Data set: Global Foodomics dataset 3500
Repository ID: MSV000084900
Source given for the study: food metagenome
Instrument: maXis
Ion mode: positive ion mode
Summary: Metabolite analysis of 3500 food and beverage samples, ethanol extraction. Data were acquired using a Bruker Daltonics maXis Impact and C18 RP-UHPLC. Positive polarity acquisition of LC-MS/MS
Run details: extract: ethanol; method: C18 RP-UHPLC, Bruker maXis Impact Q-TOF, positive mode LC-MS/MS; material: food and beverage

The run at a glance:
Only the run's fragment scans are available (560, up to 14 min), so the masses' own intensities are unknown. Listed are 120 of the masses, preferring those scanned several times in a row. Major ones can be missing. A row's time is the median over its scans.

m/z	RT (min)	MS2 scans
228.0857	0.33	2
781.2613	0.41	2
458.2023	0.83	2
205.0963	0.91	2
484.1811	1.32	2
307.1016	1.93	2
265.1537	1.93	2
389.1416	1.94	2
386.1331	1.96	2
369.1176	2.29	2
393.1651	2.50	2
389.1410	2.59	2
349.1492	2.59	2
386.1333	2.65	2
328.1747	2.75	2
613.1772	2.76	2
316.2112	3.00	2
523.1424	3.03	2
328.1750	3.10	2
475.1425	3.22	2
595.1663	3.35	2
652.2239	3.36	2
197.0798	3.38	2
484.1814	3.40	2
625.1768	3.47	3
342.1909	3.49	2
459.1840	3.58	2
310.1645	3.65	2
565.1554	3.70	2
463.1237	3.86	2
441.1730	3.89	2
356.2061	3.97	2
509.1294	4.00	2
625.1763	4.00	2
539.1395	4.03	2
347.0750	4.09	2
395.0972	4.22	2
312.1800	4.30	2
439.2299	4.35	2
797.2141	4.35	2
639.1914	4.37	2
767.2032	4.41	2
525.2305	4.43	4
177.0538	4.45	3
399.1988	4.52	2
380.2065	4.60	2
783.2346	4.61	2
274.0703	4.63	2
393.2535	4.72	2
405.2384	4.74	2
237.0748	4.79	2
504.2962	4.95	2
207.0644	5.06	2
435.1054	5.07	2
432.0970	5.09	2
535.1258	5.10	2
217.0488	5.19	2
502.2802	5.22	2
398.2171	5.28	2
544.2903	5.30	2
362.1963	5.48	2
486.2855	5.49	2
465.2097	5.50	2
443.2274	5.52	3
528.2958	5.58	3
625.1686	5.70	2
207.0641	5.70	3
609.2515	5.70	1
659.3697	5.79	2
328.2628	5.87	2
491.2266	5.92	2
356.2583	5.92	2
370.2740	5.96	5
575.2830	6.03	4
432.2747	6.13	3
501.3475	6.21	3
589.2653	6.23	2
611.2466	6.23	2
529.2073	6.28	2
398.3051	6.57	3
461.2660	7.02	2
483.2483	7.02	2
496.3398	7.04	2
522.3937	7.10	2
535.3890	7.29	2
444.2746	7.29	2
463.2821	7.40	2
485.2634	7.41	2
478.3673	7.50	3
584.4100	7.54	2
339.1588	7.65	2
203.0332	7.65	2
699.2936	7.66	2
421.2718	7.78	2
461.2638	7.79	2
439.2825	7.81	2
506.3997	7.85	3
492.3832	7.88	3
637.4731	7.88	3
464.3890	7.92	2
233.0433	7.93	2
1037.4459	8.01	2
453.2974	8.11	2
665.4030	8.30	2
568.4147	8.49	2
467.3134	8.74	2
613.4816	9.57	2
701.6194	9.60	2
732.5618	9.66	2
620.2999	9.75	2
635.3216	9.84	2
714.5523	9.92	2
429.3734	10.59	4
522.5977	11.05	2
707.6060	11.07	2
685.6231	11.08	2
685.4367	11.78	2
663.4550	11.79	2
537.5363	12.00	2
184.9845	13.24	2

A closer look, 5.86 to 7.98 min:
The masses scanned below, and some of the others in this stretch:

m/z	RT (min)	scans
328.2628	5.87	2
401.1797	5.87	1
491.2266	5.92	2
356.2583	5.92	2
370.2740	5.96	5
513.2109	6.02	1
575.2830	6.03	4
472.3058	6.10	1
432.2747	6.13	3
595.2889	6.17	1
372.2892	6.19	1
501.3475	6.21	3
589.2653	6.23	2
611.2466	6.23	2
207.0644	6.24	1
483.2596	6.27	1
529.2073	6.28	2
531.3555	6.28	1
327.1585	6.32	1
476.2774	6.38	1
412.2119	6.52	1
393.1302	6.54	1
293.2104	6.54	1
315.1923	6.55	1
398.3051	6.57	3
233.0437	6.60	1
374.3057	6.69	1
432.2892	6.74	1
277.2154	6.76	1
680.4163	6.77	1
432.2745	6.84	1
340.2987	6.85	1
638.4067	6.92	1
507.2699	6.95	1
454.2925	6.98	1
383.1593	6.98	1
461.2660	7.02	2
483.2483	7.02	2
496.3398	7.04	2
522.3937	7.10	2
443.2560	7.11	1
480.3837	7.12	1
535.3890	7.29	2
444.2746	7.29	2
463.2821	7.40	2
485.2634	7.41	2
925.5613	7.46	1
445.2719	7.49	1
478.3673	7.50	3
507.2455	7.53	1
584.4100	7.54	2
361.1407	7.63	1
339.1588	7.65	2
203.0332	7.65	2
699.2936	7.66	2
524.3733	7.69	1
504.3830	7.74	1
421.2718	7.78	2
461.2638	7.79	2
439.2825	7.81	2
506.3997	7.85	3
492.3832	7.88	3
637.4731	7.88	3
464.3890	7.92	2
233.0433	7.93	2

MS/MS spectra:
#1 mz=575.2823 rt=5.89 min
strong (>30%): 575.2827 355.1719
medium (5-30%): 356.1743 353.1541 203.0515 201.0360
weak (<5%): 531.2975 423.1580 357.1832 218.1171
Ion formula probably C29H44NaO10+.
Peak formulas, by exact mass: 575.2827: C29H44NaO10+ precursor; 357.1832: C16H30NaO7+; 203.0515: C6H12NaO6+; 201.0360: C6H10NaO6+

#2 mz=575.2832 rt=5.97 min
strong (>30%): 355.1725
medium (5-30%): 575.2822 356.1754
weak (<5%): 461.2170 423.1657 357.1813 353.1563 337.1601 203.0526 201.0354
Ion formula probably C29H44NaO10+.
Peak formulas, by exact mass: 575.2822: C29H44NaO10+ precursor; 201.0354: C6H10NaO6+

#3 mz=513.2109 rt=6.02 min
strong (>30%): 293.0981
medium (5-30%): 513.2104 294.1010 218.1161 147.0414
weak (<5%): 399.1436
Likely formula C26H34O9 ([M+Na]+, ion C26H34NaO9+). A better scan would help confirm this.
Candidates for C26H34O9 [M+Na]+, with the chance of each: 45% COc1cc(CCC(CC(CCc2cc(OC)c(O)c(OC)c2)OC(C)=O)OC(C)=O)ccc1O; 55% other
Peak formulas, by exact mass: 513.2104: C26H34NaO9+ precursor; 147.0414: C7H8NaO2+

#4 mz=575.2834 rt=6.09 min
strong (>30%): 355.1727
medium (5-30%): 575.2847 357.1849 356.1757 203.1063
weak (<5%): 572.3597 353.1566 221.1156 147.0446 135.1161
Ion formula probably C29H44NaO10+.
Peak formulas, by exact mass: 575.2847: C29H44NaO10+ precursor; 357.1849: C16H30NaO7+; 203.1063: C13H15O2+; 135.1161: C10H15+

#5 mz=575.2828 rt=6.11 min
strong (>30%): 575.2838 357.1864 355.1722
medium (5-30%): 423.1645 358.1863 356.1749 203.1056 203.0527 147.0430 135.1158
Ion formula probably C29H44NaO10+.
Peak formulas, by exact mass: 575.2838: C29H44NaO10+ precursor; 203.1056: C13H15O2+; 147.0430: C9H7O2+; 135.1158: C10H15+

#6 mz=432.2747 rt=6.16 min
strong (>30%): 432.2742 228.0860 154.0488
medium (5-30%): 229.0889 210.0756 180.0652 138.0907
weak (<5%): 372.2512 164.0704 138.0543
Formula candidates: C22H42NO5S+, score 0.28.

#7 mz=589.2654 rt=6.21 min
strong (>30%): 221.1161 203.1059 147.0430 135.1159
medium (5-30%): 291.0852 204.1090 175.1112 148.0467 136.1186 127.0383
Ion formula probably C31H41O11+.
Peak formulas, by exact mass: 291.0852: C15H15O6+; 221.1161: C13H17O3+; 203.1059: C13H15O2+; 175.1112: C12H15O+; 147.0430: C9H7O2+; 135.1159: C10H15+; 127.0383: C6H7O3+

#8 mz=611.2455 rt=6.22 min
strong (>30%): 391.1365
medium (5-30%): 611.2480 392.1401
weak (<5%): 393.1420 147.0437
Ion formula probably C31H40NaO11+. This ion alone may not settle the call.

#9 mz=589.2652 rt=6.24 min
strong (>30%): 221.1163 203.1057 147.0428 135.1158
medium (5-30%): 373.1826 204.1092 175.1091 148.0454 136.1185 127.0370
Ion formula probably C31H41O11+.
Peak formulas, by exact mass: 373.1826: C18H29O8+; 221.1163: C13H17O3+; 203.1057: C13H15O2+; 175.1091: C12H15O+; 147.0428: C9H7O2+; 135.1158: C10H15+; 127.0370: C6H7O3+

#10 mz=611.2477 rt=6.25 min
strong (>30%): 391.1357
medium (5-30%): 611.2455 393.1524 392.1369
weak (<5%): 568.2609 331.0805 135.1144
Ion formula probably C31H40NaO11+. This ion alone may not settle the call.

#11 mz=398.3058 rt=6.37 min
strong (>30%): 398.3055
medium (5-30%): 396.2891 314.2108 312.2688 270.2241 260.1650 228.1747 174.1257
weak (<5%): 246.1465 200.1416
Formula candidates: C26H40NO2+, score 0.68. Under C26H40NO2+: fragment formulas: 314.2108 C20H28NO2+, 312.2688 C22H34N+, 260.1650 C16H22NO2+, 246.1465 C15H20NO2+, 228.1747 C16H22N+, 200.1416 C14H18N+, 174.1257 C12H16N+.

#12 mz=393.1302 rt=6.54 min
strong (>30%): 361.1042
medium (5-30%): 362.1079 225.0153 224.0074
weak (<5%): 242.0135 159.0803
Mass differences fit CH4O to 361.1042. Formula candidates: C21H22NaO6+, score 0.39; C18H21N2O8+, score 0.12.

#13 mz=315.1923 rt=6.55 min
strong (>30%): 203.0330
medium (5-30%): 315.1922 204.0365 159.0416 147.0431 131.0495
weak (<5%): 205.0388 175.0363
Ion formula probably C20H27O3+. A better scan would help confirm this. Some main peaks are unassigned, so the spectrum may be mixed.

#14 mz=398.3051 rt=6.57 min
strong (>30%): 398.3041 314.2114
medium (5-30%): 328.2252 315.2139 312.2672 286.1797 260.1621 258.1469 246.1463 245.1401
Formula candidates: C26H40NO2+, score 0.71. Under C26H40NO2+: assigned product ions: 328.2252 C21H30NO2+, 314.2114 C20H28NO2+, 312.2672 C22H34N+, 286.1797 C18H24NO2+, 260.1621 C16H22NO2+, 258.1469 C16H20NO2+, 246.1463 C15H20NO2+.

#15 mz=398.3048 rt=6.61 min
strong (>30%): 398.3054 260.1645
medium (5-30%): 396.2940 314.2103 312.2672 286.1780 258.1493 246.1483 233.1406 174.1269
Ion formula probably C26H40NO2+.
Peak formulas, by exact mass: 398.3054: C26H40NO2+ precursor; 314.2103: C20H28NO2+; 312.2672: C22H34N+; 286.1780: C18H24NO2+; 260.1645: C16H22NO2+; 258.1493: C16H20NO2+; 246.1483: C15H20NO2+; 174.1269: C12H16N+

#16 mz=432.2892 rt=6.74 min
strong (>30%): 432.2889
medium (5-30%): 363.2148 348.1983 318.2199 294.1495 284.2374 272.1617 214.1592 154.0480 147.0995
Formula candidates: C21H42N3O4S+, score 0.10.

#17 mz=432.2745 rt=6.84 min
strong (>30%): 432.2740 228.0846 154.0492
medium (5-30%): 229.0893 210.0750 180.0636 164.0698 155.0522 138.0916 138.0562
Formula candidates: C22H42NO5S+, score 0.11.

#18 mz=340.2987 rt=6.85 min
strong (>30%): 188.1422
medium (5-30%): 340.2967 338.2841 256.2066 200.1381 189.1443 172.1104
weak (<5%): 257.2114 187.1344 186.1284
Formula candidates: C24H38N+, score 0.88. Under C24H38N+: assigned ions: 256.2066 C18H26N+, 188.1422 C13H18N+, 186.1284 C13H16N+, 172.1104 C12H14N+.

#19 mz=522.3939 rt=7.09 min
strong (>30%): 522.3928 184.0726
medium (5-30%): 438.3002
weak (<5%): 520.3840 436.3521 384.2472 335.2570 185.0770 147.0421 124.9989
Formula candidates: C27H57NO6P+, score 0.17.

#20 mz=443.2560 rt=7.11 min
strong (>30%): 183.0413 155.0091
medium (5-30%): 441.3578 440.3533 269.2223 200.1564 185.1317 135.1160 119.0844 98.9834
Formula candidates: C22H39N2O5S+, score 0.17.

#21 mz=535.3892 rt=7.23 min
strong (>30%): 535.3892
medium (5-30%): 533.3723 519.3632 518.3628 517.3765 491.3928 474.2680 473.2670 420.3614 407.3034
Mass differences fit NH3 to 518.3628, H2O to 517.3765.

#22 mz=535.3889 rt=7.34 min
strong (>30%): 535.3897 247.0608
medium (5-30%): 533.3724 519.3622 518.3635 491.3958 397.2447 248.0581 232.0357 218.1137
Mass differences fit NH3 to 518.3635, CO2 to 491.3958.

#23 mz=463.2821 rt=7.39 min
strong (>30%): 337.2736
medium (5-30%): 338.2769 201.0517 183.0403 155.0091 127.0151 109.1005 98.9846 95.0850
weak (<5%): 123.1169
Tentatively CCCCCC=CCC=CCCCCCCCC(=O)OCC(O)COP(=O)(O)OCC or a related isomer (C23H43O7P, [M+H]+).
Candidates for C23H43O7P [M+H]+, with the chance of each: 41% CCCCCC=CCC=CCCCCCCCC(=O)OCC(O)COP(=O)(O)OCC; 5% CCCCCC=CCC=CCCCCCCCC(=O)OC(CO)COP(=O)(O)OCC (in silico); 54% other
Peak formulas, by exact mass: 337.2736: C21H37O3+; 183.0403: C5H12O5P+; 155.0091: C3H8O5P+; 127.0151: C2H8O4P+; 123.1169: C9H15+; 109.1005: C8H13+; 98.9846: H4O4P+; 95.0850: C7H11+

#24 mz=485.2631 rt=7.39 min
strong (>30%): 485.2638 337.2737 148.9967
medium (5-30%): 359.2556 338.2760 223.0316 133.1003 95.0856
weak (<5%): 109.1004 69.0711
Appears at about the same time as scan 23, and the two masses fit one molecule, C23H43O7P, as [M+H]+ there and [M+Na]+ here. Tentatively CCCCCC=CCC=CCCCCCCCC(=O)OCC(O)COP(=O)(O)OCC or a related isomer (C23H43O7P, [M+Na]+).
Candidates for C23H43O7P [M+Na]+, with the chance of each: 35% CCCCCC=CCC=CCCCCCCCC(=O)OCC(O)COP(=O)(O)OCC; 7% CCCCCC=CCC=CCCCCCCCC(=O)OCC(O)COP(=O)(OC)OC (in silico); 58% other
Peak formulas, by exact mass: 485.2638: C23H43NaO7P+ precursor; 359.2556: C21H36NaO3+; 337.2737: C21H37O3+; 148.9967: C2H7NaO4P+; 133.1003: C10H13+; 95.0856: C7H11+; 69.0711: C5H9+

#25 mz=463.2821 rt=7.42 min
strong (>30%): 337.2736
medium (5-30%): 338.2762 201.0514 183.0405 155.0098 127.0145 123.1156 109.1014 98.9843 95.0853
Tentatively CCCCCC=CCC=CCCCCCCCC(=O)OCC(O)COP(=O)(O)OCC or a related isomer (C23H43O7P, [M+H]+).
Candidates for C23H43O7P [M+H]+, with the chance of each: 41% CCCCCC=CCC=CCCCCCCCC(=O)OCC(O)COP(=O)(O)OCC; 5% CCCCCC=CCC=CCCCCCCCC(=O)OC(CO)COP(=O)(O)OCC (in silico); 54% other
Peak formulas, by exact mass: 337.2736: C21H37O3+; 201.0514: C5H14O6P+; 183.0405: C5H12O5P+; 155.0098: C3H8O5P+; 127.0145: C2H8O4P+; 123.1156: C9H15+; 109.1014: C8H13+; 98.9843: H4O4P+; 95.0853: C7H11+

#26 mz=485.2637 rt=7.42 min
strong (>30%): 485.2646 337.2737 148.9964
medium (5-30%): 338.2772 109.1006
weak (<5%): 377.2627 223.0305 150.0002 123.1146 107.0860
Elutes with scan 23, and together they fit one molecule, C23H43O7P, as [M+H]+ there and [M+Na]+ here. Tentatively CCCCCC=CCC=CCCCCCCCC(=O)OCC(O)COP(=O)(O)OCC or a related isomer (C23H43O7P, [M+Na]+). Likely class: Glycerophospholipids.
Candidates for C23H43O7P [M+Na]+, with the chance of each: 35% CCCCCC=CCC=CCCCCCCCC(=O)OCC(O)COP(=O)(O)OCC; 7% CCCCCC=CCC=CCCCCCCCC(=O)OCC(O)COP(=O)(OC)OC (in silico); 58% other
Peak formulas, by exact mass: 485.2646: C23H43NaO7P+ precursor; 377.2627: C21H38NaO4+; 337.2737: C21H37O3+; 148.9964: C2H7NaO4P+; 109.1006: C8H13+; 107.0860: C8H11+

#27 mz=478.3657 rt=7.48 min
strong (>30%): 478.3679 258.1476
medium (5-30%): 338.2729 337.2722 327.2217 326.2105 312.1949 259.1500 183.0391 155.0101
Ion formula probably C25H53NO5P+. This ion alone may not settle the call.
Peak formulas, by exact mass: 478.3679: C25H53NO5P+ precursor; 326.2105: C14H33NO5P+; 312.1949: C13H31NO5P+; 183.0391: C5H12O5P+; 155.0101: C3H8O5P+

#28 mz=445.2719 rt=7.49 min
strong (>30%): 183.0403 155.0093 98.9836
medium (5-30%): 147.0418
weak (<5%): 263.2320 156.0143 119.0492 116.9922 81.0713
Ion formula probably C23H42O6P+. This ion alone may not settle the call.
Peak formulas, by exact mass: 183.0403: C5H12O5P+; 155.0093: C3H8O5P+; 147.0418: C9H7O2+; 98.9836: H4O4P+

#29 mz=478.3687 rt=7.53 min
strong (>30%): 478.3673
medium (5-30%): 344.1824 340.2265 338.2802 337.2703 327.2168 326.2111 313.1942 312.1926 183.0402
Ion formula probably C25H53NO5P+. This ion alone may not settle the call.
Peak formulas, by exact mass: 478.3673: C25H53NO5P+ precursor; 340.2265: C15H35NO5P+; 338.2802: C17H41NO3P+; 312.1926: C13H31NO5P+; 183.0402: C5H12O5P+

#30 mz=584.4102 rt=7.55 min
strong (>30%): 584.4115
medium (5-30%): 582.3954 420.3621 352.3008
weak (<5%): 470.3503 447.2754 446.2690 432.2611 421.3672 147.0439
Formula candidates: C39H54NO3+, score 0.25.

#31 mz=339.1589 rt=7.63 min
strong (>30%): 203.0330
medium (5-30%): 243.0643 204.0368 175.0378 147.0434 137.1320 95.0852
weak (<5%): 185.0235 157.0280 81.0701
[M+H]+ of C21H22O4; probably 8-geranyloxypsoralen, CC(C)=CCCC(C)=CCOc1c2occc2cc2ccc(=O)oc12 or a near isomer.
Candidates for C21H22O4 [M+H]+, with the chance of each: 26% 8-geranyloxypsoralen, CC(C)=CCCC(C)=CCOc1c2occc2cc2ccc(=O)oc12; 8% CC1=C(COc2c3occc3cc3ccc(=O)oc23)CC(C)(C)CC1; 66% other
Peak formulas, by exact mass: 243.0643: C14H11O4+; 203.0330: C11H7O4+; 175.0378: C10H7O3+; 147.0434: C9H7O2+; 137.1320: C10H17+; 95.0852: C7H11+; 81.0701: C6H9+

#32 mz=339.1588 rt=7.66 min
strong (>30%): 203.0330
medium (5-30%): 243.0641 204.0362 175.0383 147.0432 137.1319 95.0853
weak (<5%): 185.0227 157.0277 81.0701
[M+H]+ of C21H22O4; probably 8-geranyloxypsoralen, CC(C)=CCCC(C)=CCOc1c2occc2cc2ccc(=O)oc12 or a near isomer. Likely class: Coumarins and derivatives.
Candidates for C21H22O4 [M+H]+, with the chance of each: 26% 8-geranyloxypsoralen, CC(C)=CCCC(C)=CCOc1c2occc2cc2ccc(=O)oc12; 8% CC1=C(COc2c3occc3cc3ccc(=O)oc23)CC(C)(C)CC1; 66% other
Peak formulas, by exact mass: 243.0641: C14H11O4+; 203.0330: C11H7O4+; 175.0383: C10H7O3+; 147.0432: C9H7O2+; 137.1319: C10H17+; 95.0853: C7H11+; 81.0701: C6H9+

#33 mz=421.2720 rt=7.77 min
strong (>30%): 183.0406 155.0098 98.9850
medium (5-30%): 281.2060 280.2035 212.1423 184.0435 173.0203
Ion formula probably C21H42O6P+.
Peak formulas, by exact mass: 183.0406: C5H12O5P+; 173.0203: C3H10O6P+; 155.0098: C3H8O5P+; 98.9850: H4O4P+

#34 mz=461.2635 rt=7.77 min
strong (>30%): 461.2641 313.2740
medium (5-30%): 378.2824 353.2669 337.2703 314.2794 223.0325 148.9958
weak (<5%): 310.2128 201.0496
Tentatively CCCCCCCCCCCCCCCC(=O)OCC(O)COP(=O)(O)OCC or a related isomer (C21H43O7P, [M+Na]+).
Peak formulas, by exact mass: 461.2641: C21H43NaO7P+ precursor; 337.2703: C19H38NaO3+; 313.2740: C19H37O3+; 223.0325: C5H13NaO6P+; 148.9958: C2H7NaO4P+

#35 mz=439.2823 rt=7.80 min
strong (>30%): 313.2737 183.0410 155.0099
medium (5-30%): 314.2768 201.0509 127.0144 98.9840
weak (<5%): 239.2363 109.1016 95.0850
Appears at about the same time as scan 34, and together they fit one molecule, C21H43O7P, as [M+Na]+ there and [M+H]+ here. Tentatively CCCCCCCCCCCCCCCC(=O)OCC(O)COP(=O)(O)OCC or a related isomer (C21H43O7P, [M+H]+). Likely class: Glycerophospholipids.
Peak formulas, by exact mass: 313.2737: C19H37O3+; 201.0509: C5H14O6P+; 183.0410: C5H12O5P+; 155.0099: C3H8O5P+; 127.0144: C2H8O4P+; 98.9840: H4O4P+

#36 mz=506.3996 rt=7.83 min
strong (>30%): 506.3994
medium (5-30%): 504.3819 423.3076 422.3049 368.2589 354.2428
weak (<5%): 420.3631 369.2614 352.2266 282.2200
Formula candidates: C34H52NO2+, score 0.68. Under C34H52NO2+: assigned ions: 422.3049 C28H40NO2+, 420.3631 C30H46N+, 368.2589 C24H34NO2+, 354.2428 C23H32NO2+, 352.2266 C23H30NO2+, 282.2200 C20H28N+.

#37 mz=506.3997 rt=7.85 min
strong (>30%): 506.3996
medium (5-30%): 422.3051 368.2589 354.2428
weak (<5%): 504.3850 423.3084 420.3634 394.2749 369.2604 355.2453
Formula candidates: C34H52NO2+, score 0.54. Under C34H52NO2+: assigned product ions: 422.3051 C28H40NO2+, 420.3634 C30H46N+, 394.2749 C26H36NO2+, 368.2589 C24H34NO2+, 354.2428 C23H32NO2+.

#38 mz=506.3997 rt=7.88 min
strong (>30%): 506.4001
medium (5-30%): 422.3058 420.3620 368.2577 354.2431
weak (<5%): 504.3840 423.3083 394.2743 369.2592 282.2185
Formula candidates: C34H52NO2+, score 0.52. Under C34H52NO2+: assigned product ions: 422.3058 C28H40NO2+, 420.3620 C30H46N+, 394.2743 C26H36NO2+, 368.2577 C24H34NO2+, 354.2431 C23H32NO2+, 282.2185 C20H28N+.

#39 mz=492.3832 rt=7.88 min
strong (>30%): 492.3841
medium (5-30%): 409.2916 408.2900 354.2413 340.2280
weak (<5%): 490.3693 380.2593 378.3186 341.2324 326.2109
Ion formula probably C26H55NO5P+. This ion alone may not settle the call.

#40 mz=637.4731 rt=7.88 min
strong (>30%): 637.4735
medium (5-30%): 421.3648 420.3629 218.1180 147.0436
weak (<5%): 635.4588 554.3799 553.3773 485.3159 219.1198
Formula candidates: C43H61N2O2+, score 0.10.

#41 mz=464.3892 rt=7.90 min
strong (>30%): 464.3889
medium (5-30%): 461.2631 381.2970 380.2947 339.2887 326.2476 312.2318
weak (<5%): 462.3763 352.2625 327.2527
Likely formula C32H49NO ([M+H]+, ion C32H50NO+).
Peak formulas, by exact mass: 464.3889: C32H50NO+ precursor; 380.2947: C26H38NO+; 352.2625: C24H34NO+; 326.2476: C22H32NO+; 312.2318: C21H30NO+

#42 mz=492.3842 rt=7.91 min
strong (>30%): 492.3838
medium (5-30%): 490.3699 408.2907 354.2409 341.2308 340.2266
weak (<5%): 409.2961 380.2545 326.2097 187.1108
Formula candidates: C33H50NO2+, score 0.62. Under C33H50NO2+: peaks explained: 408.2907 C27H38NO2+, 380.2545 C25H34NO2+, 354.2409 C23H32NO2+, 340.2266 C22H30NO2+, 326.2097 C21H28NO2+, 187.1108 C13H15O+.

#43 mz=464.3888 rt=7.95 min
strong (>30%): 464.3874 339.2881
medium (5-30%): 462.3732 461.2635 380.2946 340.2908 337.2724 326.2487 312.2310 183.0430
Ion formula probably C32H50NO+. A better scan would help confirm this.
Peak formulas, by exact mass: 464.3874: C32H50NO+ precursor; 380.2946: C26H38NO+; 326.2487: C22H32NO+; 312.2310: C21H30NO+

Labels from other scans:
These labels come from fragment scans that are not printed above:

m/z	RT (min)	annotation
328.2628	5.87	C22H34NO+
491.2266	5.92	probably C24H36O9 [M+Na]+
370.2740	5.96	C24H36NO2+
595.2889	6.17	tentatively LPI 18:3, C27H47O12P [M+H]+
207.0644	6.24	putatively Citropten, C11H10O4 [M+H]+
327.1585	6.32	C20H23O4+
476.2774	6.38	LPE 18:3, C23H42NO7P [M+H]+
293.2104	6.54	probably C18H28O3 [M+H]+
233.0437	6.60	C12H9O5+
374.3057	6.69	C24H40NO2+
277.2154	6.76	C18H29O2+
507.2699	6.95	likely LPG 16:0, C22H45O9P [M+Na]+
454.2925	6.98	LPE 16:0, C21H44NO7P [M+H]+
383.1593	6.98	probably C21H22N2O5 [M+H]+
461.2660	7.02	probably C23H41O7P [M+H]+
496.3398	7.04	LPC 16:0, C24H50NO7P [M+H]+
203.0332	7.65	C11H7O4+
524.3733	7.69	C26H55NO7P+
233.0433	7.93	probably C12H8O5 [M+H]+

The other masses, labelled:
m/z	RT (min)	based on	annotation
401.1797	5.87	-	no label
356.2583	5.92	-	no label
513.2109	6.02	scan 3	probably C26H34O9 [M+Na]+
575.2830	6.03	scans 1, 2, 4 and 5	tentatively C29H44NaO10+
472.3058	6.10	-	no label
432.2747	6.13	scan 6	no label
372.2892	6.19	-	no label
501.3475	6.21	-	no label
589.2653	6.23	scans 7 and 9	tentatively C31H41O11+
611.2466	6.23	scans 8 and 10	tentatively C31H40NaO11+
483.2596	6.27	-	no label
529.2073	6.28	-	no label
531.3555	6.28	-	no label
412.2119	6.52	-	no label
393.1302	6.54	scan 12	no label
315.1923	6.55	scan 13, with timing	tentatively C20H27O3+ (the spectrum may be mixed), though it may just be [M+Na]+ of the molecule that gives 293.2104 (C18H28O3)
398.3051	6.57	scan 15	tentatively C26H40NO2+
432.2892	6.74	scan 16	no label
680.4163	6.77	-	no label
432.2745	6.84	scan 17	no label
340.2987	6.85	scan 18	no label
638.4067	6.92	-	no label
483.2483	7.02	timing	probably [M+Na]+ of the molecule that gives 461.2660 (C23H41O7P)
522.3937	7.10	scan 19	no label
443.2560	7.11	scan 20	no label
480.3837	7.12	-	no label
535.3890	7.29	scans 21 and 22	no label
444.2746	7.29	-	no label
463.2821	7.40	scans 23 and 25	tentatively CCCCCC=CCC=CCCCCCCCC(=O)OCC(O)COP(=O)(O)OCC or an isomer, C23H43O7P [M+H]+
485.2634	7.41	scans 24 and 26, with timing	probably [M+Na]+ of the molecule that gives 463.2821 (tentatively CCCCCC=CCC=CCCCCCCCC(=O)OCC(O)COP(=O)(O)OCC or an isomer)
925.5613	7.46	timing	probably [2M+H]+ of the molecule that gives 463.2821 (tentatively CCCCCC=CCC=CCCCCCCCC(=O)OCC(O)COP(=O)(O)OCC or an isomer)
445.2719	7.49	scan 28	tentatively C23H42O6P+
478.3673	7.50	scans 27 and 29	tentatively C25H53NO5P+
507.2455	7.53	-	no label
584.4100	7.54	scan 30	no label
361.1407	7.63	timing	probably [M+Na]+ of the molecule that gives 339.1588 (likely 8-geranyloxypsoralen or an isomer)
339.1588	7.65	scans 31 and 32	likely 8-geranyloxypsoralen or an isomer, C21H22O4 [M+H]+
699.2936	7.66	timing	probably [2M+Na]+ of the molecule that gives 339.1588 (likely 8-geranyloxypsoralen or an isomer)
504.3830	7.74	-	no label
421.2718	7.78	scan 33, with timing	probably [M+H-H2O]+ of the molecule that gives 439.2825 (tentatively CCCCCCCCCCCCCCCC(=O)OCC(O)COP(=O)(O)OCC or an isomer)
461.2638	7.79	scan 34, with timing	probably [M+Na]+ of the molecule that gives 439.2825 (tentatively CCCCCCCCCCCCCCCC(=O)OCC(O)COP(=O)(O)OCC or an isomer)
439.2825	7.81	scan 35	tentatively CCCCCCCCCCCCCCCC(=O)OCC(O)COP(=O)(O)OCC or an isomer, C21H43O7P [M+H]+
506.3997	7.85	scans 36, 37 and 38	no label
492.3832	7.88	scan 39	tentatively C26H55NO5P+
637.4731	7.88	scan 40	no label
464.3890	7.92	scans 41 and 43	probably C32H49NO [M+H]+

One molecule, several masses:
- At 7.02 min, 2 masses probably come from one molecule, C23H41O7P: 461.2660 [M+H]+ and 483.2483 [M+Na]+.
- At 7.40 min, 3 masses probably come from one molecule, tentatively CCCCCC=CCC=CCCCCCCCC(=O)OCC(O)COP(=O)(O)OCC or an isomer (C23H43O7P): 463.2821 [M+H]+, 485.2634 [M+Na]+ and 925.5613 [2M+H]+.
- At 7.65 min, 3 masses probably come from one molecule, likely 8-geranyloxypsoralen or an isomer (C21H22O4): 339.1588 [M+H]+, 361.1407 [M+Na]+ and 699.2936 [2M+Na]+.
- At 7.81 min, 3 masses probably come from one molecule, tentatively CCCCCCCCCCCCCCCC(=O)OCC(O)COP(=O)(O)OCC or an isomer (C21H43O7P): 439.2825 [M+H]+, 461.2638 [M+Na]+ and 421.2718 [M+H-H2O]+.